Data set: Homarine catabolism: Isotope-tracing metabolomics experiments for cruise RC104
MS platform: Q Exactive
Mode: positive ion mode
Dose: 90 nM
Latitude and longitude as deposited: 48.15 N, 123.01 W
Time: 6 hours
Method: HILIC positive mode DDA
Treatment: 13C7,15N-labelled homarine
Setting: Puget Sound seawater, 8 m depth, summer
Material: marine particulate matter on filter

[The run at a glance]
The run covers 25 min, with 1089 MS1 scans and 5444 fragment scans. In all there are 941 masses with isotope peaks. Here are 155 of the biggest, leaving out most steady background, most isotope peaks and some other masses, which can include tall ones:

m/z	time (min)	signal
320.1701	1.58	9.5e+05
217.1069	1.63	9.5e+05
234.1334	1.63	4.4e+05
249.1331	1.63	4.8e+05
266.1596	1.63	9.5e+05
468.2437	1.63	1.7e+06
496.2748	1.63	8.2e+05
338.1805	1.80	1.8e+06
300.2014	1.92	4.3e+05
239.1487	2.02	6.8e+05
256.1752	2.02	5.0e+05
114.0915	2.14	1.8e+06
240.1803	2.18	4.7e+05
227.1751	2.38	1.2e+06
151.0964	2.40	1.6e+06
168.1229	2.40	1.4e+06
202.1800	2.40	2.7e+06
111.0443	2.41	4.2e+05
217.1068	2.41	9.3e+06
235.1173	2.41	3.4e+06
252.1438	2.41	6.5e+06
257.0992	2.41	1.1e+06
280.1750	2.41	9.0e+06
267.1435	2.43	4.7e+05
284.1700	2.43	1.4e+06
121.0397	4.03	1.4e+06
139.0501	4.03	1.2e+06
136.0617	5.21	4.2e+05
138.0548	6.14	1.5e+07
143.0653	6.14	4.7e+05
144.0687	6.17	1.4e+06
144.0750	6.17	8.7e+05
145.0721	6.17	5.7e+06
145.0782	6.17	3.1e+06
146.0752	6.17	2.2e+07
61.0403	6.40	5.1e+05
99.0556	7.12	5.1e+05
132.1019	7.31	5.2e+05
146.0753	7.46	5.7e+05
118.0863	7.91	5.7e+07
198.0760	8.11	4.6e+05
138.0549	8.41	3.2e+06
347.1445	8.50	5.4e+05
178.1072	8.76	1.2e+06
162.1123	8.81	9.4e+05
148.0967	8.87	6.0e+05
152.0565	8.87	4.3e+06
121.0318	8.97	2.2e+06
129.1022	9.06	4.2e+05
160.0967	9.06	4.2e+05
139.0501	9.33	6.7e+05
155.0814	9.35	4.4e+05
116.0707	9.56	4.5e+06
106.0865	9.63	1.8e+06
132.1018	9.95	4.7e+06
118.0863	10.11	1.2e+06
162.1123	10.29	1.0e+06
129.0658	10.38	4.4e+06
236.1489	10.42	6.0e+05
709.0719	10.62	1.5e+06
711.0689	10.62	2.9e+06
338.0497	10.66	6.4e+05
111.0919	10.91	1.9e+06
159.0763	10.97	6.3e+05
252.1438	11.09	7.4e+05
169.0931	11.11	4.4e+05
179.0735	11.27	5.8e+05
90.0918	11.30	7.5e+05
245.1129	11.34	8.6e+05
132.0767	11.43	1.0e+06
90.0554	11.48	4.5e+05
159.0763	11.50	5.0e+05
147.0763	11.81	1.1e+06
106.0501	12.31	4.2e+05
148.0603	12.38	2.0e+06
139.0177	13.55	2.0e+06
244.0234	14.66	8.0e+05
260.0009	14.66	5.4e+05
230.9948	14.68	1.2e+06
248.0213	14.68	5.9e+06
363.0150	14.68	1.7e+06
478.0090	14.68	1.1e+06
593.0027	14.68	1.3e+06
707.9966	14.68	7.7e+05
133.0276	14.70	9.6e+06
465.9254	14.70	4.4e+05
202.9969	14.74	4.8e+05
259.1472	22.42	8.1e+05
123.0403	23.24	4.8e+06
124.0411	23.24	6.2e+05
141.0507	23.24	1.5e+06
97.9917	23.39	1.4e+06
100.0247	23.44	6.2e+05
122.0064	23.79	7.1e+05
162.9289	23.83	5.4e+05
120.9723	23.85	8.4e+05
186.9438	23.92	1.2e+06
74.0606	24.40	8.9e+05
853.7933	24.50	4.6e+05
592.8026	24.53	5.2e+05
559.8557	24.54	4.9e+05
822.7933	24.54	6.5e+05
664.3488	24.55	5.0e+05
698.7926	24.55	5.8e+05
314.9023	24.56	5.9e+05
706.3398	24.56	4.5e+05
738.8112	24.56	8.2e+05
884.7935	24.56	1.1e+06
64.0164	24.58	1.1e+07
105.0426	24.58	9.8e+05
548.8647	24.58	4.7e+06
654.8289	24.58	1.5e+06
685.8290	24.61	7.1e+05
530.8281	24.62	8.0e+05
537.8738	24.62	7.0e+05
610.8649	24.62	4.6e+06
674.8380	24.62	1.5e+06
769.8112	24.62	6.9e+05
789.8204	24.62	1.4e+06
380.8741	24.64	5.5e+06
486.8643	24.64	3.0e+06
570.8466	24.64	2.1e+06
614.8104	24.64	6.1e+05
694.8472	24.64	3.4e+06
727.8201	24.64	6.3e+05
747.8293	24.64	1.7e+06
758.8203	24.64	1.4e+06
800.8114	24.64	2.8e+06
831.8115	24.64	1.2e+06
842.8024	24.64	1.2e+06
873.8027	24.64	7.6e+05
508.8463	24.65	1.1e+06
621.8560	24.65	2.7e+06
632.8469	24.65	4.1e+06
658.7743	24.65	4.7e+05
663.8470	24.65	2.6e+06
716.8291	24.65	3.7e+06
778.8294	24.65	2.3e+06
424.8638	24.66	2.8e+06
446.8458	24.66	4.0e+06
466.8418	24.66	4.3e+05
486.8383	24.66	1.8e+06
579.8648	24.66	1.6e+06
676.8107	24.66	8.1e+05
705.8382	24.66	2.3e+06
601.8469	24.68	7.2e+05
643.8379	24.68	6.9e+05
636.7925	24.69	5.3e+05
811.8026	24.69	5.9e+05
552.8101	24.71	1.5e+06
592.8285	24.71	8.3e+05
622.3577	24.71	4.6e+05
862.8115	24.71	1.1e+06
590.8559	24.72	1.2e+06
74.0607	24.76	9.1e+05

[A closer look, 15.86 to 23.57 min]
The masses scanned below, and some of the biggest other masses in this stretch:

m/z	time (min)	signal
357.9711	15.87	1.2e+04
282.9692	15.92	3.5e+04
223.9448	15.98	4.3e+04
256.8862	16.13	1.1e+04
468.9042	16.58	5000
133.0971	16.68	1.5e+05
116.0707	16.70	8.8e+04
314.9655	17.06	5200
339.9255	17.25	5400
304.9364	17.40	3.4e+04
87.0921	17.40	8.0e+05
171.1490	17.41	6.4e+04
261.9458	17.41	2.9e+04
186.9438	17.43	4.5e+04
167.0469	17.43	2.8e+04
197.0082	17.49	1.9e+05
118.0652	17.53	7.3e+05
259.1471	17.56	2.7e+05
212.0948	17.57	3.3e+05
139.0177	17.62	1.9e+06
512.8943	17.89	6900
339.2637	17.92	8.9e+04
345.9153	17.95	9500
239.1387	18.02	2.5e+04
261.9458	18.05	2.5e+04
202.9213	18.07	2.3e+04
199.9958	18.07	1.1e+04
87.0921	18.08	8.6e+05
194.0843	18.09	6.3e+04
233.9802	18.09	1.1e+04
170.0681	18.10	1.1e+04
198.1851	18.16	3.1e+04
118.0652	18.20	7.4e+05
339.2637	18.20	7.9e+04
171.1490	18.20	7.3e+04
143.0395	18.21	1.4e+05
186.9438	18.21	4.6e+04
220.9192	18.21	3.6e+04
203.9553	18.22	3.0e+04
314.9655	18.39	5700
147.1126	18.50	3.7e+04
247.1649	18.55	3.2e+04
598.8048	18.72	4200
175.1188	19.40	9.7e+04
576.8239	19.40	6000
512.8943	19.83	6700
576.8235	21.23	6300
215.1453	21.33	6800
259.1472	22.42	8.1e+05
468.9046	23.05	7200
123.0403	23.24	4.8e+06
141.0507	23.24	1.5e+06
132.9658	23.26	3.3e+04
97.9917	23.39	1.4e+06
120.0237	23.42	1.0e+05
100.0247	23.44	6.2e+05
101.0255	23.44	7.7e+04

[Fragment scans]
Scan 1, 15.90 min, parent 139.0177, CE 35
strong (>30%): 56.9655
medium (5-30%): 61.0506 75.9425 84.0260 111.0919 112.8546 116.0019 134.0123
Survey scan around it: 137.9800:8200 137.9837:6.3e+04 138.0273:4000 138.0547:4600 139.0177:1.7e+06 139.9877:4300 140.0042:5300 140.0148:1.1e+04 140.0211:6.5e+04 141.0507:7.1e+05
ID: Probably not a sample metabolite as such: calcium adduct ion, CaC4H7N2O+. (p = 0.59)

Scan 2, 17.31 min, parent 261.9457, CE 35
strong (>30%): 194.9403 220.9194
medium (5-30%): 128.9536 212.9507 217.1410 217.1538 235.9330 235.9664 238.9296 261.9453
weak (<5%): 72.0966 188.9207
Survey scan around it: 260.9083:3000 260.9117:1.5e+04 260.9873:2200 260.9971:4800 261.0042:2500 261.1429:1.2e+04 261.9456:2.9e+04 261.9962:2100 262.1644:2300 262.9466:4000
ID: Likely inorganic or metal-containing ion. (p = 0.80)

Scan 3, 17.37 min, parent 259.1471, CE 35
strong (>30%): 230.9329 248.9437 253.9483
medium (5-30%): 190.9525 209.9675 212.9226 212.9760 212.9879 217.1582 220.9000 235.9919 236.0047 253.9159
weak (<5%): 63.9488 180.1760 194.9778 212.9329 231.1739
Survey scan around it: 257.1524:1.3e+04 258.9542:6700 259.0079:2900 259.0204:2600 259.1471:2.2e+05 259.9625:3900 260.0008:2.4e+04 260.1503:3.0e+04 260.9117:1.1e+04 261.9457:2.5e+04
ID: Likely inorganic or metal-containing ion. (p = 0.80)

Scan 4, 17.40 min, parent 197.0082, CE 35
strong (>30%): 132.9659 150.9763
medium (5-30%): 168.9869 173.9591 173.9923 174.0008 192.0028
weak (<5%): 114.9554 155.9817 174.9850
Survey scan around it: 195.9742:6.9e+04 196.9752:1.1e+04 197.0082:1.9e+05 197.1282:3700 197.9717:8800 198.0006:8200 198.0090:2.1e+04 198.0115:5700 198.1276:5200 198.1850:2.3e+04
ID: Likely inorganic or metal-containing ion. (p = 0.80)

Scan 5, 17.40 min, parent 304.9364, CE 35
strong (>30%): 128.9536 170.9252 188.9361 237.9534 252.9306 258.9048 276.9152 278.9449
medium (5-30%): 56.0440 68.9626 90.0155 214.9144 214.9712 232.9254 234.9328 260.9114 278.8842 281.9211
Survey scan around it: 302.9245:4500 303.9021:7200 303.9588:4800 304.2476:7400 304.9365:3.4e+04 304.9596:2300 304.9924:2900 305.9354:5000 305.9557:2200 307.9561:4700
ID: Likely inorganic or metal-containing ion. (p = 0.80)

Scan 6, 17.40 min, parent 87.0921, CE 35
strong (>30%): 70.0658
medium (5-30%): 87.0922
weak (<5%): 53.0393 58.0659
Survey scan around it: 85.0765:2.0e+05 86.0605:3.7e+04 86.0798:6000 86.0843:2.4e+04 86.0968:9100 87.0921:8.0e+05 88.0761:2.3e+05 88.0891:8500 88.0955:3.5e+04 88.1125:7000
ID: C4H11N2+; most likely C4H10N2 as [M+H]+. No structure assigned. (p = 0.87).
Assigned peaks: 70.0658 = C4H8N+ (loss of NH3) | 87.0922 = C4H11N2+ precursor

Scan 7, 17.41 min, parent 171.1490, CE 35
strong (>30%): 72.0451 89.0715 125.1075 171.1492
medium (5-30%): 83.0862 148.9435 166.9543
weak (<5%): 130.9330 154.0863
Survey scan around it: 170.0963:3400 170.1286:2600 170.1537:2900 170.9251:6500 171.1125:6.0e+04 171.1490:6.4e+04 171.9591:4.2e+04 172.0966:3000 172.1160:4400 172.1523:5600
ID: C9H19N2O+; most likely C9H18N2O as [M+H]+. No structure assigned. A better scan would help confirm this. (p = 0.90) The spectrum may be mixed.
Candidates for C9H18N2O [M+H]+, with the chance of each: 14% 3-Cyclohexyl-1,1-dimethylurea, CN(C)C(=O)NC1CCCCC1 | 86% not listed
Assigned peaks: 72.0451 = C3H6NO+ (loss of C6H13N) | 83.0862 = C6H11+ (loss of C3H8N2O) | 89.0715 = C3H9N2O+ (loss of C6H10) | 125.1075 = C7H13N2+ (loss of C2H6O) | 171.1492 = C9H19N2O+ precursor

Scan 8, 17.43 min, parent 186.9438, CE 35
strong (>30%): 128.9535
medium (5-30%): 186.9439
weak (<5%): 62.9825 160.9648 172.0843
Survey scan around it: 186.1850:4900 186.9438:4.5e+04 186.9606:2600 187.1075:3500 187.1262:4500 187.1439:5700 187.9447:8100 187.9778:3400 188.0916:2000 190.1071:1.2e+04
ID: Likely inorganic or metal-containing ion. (p = 0.80)

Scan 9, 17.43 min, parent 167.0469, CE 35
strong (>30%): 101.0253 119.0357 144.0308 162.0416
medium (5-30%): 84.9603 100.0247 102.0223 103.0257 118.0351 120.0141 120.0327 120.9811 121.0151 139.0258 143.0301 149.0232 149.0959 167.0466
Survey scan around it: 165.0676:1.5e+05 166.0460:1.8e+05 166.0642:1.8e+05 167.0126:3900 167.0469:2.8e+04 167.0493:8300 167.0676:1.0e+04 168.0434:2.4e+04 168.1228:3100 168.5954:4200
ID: No formula scored well. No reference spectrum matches.

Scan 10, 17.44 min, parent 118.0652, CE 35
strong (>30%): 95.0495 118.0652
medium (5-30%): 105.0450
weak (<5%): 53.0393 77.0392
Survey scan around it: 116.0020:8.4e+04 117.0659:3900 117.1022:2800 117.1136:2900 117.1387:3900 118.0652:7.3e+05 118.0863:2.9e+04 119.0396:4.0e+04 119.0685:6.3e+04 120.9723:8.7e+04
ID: Best ion formula, uncertain: C8H8N+.

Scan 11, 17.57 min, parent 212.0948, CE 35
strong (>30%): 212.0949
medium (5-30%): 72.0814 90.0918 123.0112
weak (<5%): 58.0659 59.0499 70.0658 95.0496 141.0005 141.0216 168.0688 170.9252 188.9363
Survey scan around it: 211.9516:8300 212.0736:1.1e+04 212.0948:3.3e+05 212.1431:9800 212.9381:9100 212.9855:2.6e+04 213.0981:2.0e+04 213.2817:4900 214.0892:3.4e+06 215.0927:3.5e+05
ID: Ion formula C7H18NO4S+; adduct and structure open. (p = 1.00). Class: Organic sulfonic acids and derivatives.
Assigned peaks: 58.0659 = C3H8N+ | 59.0499 = C3H7O+ | 70.0658 = C4H8N+ | 72.0814 = C4H10N+ | 90.0918 = C4H12NO+ | 95.0496 = C6H7O+ | 123.0112 = C3H7O3S+ (loss of C4H11NO) | 141.0216 = C3H9O4S+ (loss of C4H9N) | 168.0688 = C5H14NO3S+ (loss of C2H4O) | 212.0949 = C7H18NO4S+ precursor

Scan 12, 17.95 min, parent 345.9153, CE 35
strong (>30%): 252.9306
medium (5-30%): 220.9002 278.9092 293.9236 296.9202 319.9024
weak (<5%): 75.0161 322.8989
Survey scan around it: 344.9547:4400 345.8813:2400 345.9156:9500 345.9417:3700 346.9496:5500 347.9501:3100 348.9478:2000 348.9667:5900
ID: Likely inorganic or metal-containing ion. (p = 0.80)

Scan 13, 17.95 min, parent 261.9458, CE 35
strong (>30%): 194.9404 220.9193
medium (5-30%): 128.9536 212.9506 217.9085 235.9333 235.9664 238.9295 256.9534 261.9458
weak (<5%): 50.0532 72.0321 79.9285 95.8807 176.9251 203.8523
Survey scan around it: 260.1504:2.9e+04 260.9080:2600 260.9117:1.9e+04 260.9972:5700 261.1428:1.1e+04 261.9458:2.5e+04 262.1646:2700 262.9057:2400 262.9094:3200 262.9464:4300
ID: Likely inorganic or metal-containing ion. (p = 0.80)

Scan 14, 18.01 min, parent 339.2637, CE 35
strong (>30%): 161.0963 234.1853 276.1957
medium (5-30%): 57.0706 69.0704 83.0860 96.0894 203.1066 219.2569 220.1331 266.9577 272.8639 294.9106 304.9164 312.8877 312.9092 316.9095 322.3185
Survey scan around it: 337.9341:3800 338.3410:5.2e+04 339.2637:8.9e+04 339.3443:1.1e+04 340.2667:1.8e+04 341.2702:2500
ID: Fragments with one fitting formula: 83.0860 C6H11+, 69.0704 C5H9+. Ranked ion formulas (unconfirmed): C19H35N2O3+, score 0.48. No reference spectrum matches.

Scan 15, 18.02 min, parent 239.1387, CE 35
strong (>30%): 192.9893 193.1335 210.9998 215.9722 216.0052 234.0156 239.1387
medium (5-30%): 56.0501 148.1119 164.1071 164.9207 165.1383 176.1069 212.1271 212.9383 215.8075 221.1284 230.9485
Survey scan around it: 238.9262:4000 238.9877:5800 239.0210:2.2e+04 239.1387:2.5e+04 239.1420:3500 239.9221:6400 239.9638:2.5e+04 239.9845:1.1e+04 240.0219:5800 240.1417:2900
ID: Ion formula C12H19N2O3+; adduct and structure open. A better scan would help confirm this. Much of the strong signal is not assigned to this ion. The spectrum may be mixed.

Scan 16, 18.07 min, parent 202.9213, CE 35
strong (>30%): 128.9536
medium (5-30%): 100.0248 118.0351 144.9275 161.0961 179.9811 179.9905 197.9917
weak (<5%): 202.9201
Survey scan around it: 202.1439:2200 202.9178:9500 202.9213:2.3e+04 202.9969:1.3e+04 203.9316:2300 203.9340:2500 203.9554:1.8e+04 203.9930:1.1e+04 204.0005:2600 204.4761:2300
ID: Likely inorganic or metal-containing ion. (p = 0.80)

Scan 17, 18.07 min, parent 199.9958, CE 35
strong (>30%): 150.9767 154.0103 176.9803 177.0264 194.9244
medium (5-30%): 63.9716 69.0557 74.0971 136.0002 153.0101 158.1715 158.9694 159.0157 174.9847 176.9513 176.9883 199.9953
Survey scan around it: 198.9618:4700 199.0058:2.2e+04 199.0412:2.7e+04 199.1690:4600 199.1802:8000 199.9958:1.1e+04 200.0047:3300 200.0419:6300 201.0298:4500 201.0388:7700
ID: Likely inorganic or metal-containing ion. (p = 0.80) The spectrum may be mixed.

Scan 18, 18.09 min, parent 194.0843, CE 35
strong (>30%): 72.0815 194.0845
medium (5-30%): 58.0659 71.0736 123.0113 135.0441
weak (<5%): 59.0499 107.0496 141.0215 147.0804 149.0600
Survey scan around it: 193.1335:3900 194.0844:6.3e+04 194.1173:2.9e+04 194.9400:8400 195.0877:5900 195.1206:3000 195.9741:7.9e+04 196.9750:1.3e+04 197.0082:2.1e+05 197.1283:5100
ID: Best ion formula, uncertain: C7H16NO3S+. (p = 0.77).
Assigned peaks: 58.0659 = C3H8N+ | 72.0815 = C4H10N+ | 123.0113 = C3H7O3S+ (loss of C4H9N) | 194.0845 = C7H16NO3S+ precursor

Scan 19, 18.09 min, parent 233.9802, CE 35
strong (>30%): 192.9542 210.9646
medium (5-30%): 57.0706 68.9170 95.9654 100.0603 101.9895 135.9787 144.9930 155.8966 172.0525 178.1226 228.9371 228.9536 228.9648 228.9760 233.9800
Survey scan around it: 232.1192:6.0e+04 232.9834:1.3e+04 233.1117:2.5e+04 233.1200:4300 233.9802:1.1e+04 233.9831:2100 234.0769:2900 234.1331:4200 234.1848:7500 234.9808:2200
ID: Likely inorganic or metal-containing ion. (p = 0.80) The spectrum may be mixed.

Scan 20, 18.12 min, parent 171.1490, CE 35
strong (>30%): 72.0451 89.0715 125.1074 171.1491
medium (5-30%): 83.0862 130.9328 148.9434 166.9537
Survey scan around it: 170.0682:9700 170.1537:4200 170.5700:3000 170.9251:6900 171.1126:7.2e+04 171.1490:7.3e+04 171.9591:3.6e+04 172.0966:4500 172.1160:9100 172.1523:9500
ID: C9H19N2O+; most likely C9H18N2O as [M+H]+. No structure assigned. A better scan would help confirm this. (p = 0.90) The spectrum may be mixed.
Candidates for C9H18N2O [M+H]+, with the chance of each: 14% 3-Cyclohexyl-1,1-dimethylurea, CN(C)C(=O)NC1CCCCC1 | 86% not listed
Assigned peaks: 72.0451 = C3H6NO+ (loss of C6H13N) | 83.0862 = C6H11+ (loss of C3H8N2O) | 89.0715 = C3H9N2O+ (loss of C6H10) | 125.1074 = C7H13N2+ (loss of C2H6O) | 171.1491 = C9H19N2O+ precursor

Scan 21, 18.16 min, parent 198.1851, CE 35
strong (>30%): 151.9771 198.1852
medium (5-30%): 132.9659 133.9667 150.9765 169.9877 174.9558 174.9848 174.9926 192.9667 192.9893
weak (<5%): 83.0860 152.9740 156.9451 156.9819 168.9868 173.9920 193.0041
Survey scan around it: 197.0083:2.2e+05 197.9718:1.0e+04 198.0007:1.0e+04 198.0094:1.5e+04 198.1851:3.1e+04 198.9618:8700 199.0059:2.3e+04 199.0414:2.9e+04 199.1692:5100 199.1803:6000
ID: Likely inorganic or metal-containing ion. (p = 0.80) The spectrum may be mixed.

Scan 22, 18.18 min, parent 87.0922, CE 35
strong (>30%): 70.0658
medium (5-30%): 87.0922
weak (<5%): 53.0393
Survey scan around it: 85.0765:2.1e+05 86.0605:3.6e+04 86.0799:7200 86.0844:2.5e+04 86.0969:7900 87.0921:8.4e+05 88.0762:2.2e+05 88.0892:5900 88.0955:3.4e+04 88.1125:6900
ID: C4H11N2+; most likely C4H10N2 as [M+H]+. No structure assigned. (p = 0.85).
Candidates for C4H10N2 [M+H]+, with the chance of each: 11% 2-methylprop-1-ene-1,1-diamine, CC(C)=C(N)N | 4% 1-imino-2-methylpropan-2-amine, CC(C)(N)C=N | 4% but-3-ene-1,1-diamine, C=CCC(N)N | 4% 2-(methylideneamino)propan-2-amine, C=NC(C)(C)N | 3% pyrrolidin-3-amine, NC1CCNC1 | 74% not listed
Assigned peaks: 70.0658 = C4H8N+ (loss of NH3) | 87.0922 = C4H11N2+ precursor

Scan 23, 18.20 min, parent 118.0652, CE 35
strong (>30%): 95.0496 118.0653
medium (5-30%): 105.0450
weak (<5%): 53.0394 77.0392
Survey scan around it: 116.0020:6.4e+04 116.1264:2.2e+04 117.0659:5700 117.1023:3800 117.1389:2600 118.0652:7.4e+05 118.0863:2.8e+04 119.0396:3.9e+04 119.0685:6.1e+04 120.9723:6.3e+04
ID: Best ion formula, uncertain: C8H8N+.

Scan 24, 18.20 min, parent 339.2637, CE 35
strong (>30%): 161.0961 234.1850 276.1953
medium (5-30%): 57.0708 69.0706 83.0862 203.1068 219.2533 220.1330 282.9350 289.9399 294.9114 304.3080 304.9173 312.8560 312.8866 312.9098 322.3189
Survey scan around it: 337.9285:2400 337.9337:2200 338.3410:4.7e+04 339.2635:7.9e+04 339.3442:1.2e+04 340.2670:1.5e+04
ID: Fragments with one fitting formula: 83.0862 C6H11+. No formula scored well. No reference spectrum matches.

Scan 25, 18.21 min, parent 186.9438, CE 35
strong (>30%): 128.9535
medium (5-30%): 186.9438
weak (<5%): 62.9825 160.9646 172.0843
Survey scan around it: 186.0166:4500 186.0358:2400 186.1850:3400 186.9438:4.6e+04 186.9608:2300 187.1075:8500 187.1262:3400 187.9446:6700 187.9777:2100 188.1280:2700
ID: Likely inorganic or metal-containing ion. (p = 0.80)

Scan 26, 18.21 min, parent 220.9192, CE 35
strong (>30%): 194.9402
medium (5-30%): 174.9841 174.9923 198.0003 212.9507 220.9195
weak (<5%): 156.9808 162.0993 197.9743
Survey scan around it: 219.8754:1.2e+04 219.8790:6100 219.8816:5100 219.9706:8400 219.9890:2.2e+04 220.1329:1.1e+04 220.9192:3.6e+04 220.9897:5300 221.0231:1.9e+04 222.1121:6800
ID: Likely inorganic or metal-containing ion. (p = 0.80)

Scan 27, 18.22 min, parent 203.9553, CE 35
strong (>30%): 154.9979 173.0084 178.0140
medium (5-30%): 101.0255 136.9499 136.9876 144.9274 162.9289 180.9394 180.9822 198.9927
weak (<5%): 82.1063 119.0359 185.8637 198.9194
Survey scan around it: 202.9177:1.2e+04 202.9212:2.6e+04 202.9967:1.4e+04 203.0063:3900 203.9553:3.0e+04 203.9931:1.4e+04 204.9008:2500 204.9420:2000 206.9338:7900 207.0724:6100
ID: Likely inorganic or metal-containing ion. A better scan would help confirm this. (p = 0.78)

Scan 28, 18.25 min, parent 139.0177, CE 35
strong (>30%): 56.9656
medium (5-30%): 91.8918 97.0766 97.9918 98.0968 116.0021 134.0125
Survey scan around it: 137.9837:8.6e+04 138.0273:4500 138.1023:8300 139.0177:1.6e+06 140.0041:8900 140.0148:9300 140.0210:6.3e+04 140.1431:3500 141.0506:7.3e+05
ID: Probably not a sample metabolite as such: calcium adduct ion, CaC4H7N2O+. (p = 0.59)

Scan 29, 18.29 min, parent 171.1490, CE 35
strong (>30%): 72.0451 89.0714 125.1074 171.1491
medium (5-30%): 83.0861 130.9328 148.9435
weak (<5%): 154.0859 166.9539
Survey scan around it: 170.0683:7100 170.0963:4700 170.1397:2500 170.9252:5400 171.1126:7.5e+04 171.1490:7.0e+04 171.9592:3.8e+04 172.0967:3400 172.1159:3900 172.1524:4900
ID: C9H19N2O+; most likely C9H18N2O as [M+H]+. No structure assigned. A better scan would help confirm this. (p = 0.90) The spectrum may be mixed.
Candidates for C9H18N2O [M+H]+, with the chance of each: 14% 3-Cyclohexyl-1,1-dimethylurea, CN(C)C(=O)NC1CCCCC1 | 86% not listed
Assigned peaks: 72.0451 = C3H6NO+ (loss of C6H13N) | 83.0861 = C6H11+ (loss of C3H8N2O) | 89.0714 = C3H9N2O+ (loss of C6H10) | 125.1074 = C7H13N2+ (loss of C2H6O) | 171.1491 = C9H19N2O+ precursor

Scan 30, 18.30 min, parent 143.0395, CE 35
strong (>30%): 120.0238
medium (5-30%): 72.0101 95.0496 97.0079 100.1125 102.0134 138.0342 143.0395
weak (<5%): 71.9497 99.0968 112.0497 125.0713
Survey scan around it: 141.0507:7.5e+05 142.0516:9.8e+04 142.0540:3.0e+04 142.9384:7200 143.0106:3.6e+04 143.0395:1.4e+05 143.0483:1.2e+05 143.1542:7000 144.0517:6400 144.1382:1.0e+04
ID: Fragments with one fitting formula: 95.0496 C6H7O+. No formula scored well. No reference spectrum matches. The spectrum may be mixed.

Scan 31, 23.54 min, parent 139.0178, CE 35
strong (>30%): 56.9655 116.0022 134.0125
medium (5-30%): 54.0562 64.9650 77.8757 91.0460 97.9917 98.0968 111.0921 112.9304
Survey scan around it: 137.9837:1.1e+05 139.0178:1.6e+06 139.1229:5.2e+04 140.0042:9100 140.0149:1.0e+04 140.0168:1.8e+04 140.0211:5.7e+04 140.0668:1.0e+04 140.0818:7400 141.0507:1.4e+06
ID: Probably not a sample metabolite as such: calcium adduct ion, CaC4H7N2O+. (p = 0.59)

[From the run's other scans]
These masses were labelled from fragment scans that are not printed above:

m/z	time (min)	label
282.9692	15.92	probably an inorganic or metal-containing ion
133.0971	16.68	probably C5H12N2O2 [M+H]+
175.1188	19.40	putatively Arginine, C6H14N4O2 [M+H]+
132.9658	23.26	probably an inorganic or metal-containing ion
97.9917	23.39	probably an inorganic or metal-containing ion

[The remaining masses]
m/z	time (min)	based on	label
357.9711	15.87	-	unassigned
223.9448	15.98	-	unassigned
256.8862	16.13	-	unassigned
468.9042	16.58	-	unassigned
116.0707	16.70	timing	probably [M+H-NH3]+ of the molecule that gives 133.0971 (C5H12N2O2)
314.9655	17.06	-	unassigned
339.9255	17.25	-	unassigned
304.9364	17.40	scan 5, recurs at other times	probably an inorganic or metal-containing ion (perhaps background, or a peak's tail)
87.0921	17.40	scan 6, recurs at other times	probably C4H10N2 [M+H]+ (perhaps background, or a peak's tail)
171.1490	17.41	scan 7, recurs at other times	probably C9H18N2O [M+H]+ (the spectrum may be mixed) (perhaps background, or a peak's tail)
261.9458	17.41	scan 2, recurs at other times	probably an inorganic or metal-containing ion (perhaps background, or a peak's tail)
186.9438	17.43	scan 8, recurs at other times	probably an inorganic or metal-containing ion (perhaps background, or a peak's tail)
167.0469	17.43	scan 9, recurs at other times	unassigned (perhaps background, or a peak's tail)
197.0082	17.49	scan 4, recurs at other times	probably an inorganic or metal-containing ion (perhaps background, or a peak's tail)
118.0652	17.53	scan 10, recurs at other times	tentatively C8H8N+ (perhaps background, or a peak's tail)
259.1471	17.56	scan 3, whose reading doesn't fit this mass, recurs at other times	unassigned (perhaps background, or a peak's tail)
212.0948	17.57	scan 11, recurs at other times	C7H18NO4S+ (perhaps background, or a peak's tail)
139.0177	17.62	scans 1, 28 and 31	probably a calcium adduct ion
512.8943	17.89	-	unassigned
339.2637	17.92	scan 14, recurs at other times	unassigned (perhaps background, or a peak's tail)
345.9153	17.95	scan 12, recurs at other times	probably an inorganic or metal-containing ion (perhaps background, or a peak's tail)
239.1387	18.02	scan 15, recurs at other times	probably C12H19N2O3+ (the spectrum may be mixed) (perhaps background, or a peak's tail)
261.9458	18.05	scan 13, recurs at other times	probably an inorganic or metal-containing ion (perhaps background, or a peak's tail)
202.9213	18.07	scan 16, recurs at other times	probably an inorganic or metal-containing ion (perhaps background, or a peak's tail)
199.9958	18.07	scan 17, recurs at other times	probably an inorganic or metal-containing ion (perhaps background, or a peak's tail)
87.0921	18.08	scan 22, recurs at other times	probably C4H10N2 [M+H]+ (perhaps background, or a peak's tail)
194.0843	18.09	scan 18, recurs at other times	tentatively C7H16NO3S+ (perhaps background, or a peak's tail)
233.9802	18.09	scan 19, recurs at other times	probably an inorganic or metal-containing ion (perhaps background, or a peak's tail)
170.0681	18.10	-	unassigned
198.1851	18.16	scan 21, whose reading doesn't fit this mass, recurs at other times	unassigned (perhaps background, or a peak's tail)
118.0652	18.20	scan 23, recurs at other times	tentatively C8H8N+ (perhaps background, or a peak's tail)
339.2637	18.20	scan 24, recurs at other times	unassigned (perhaps background, or a peak's tail)
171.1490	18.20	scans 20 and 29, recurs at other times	probably C9H18N2O [M+H]+ (the spectrum may be mixed) (perhaps background, or a peak's tail)
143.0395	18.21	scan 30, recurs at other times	unassigned (perhaps background, or a peak's tail)
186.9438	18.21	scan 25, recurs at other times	probably an inorganic or metal-containing ion (perhaps background, or a peak's tail)
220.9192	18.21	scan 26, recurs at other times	probably an inorganic or metal-containing ion (perhaps background, or a peak's tail)
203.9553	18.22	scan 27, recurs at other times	probably an inorganic or metal-containing ion (perhaps background, or a peak's tail)
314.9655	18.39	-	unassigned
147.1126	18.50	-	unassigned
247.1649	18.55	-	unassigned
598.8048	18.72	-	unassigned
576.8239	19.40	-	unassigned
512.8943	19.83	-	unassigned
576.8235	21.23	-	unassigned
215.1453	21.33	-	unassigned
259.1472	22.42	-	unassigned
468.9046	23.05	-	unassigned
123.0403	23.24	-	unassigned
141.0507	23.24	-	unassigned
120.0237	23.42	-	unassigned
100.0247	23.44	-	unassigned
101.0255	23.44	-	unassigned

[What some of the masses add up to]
- At 16.68 min, 2 masses probably come from one molecule, C5H12N2O2: 133.0971 [M+H]+ and 116.0707 [M+H-NH3]+.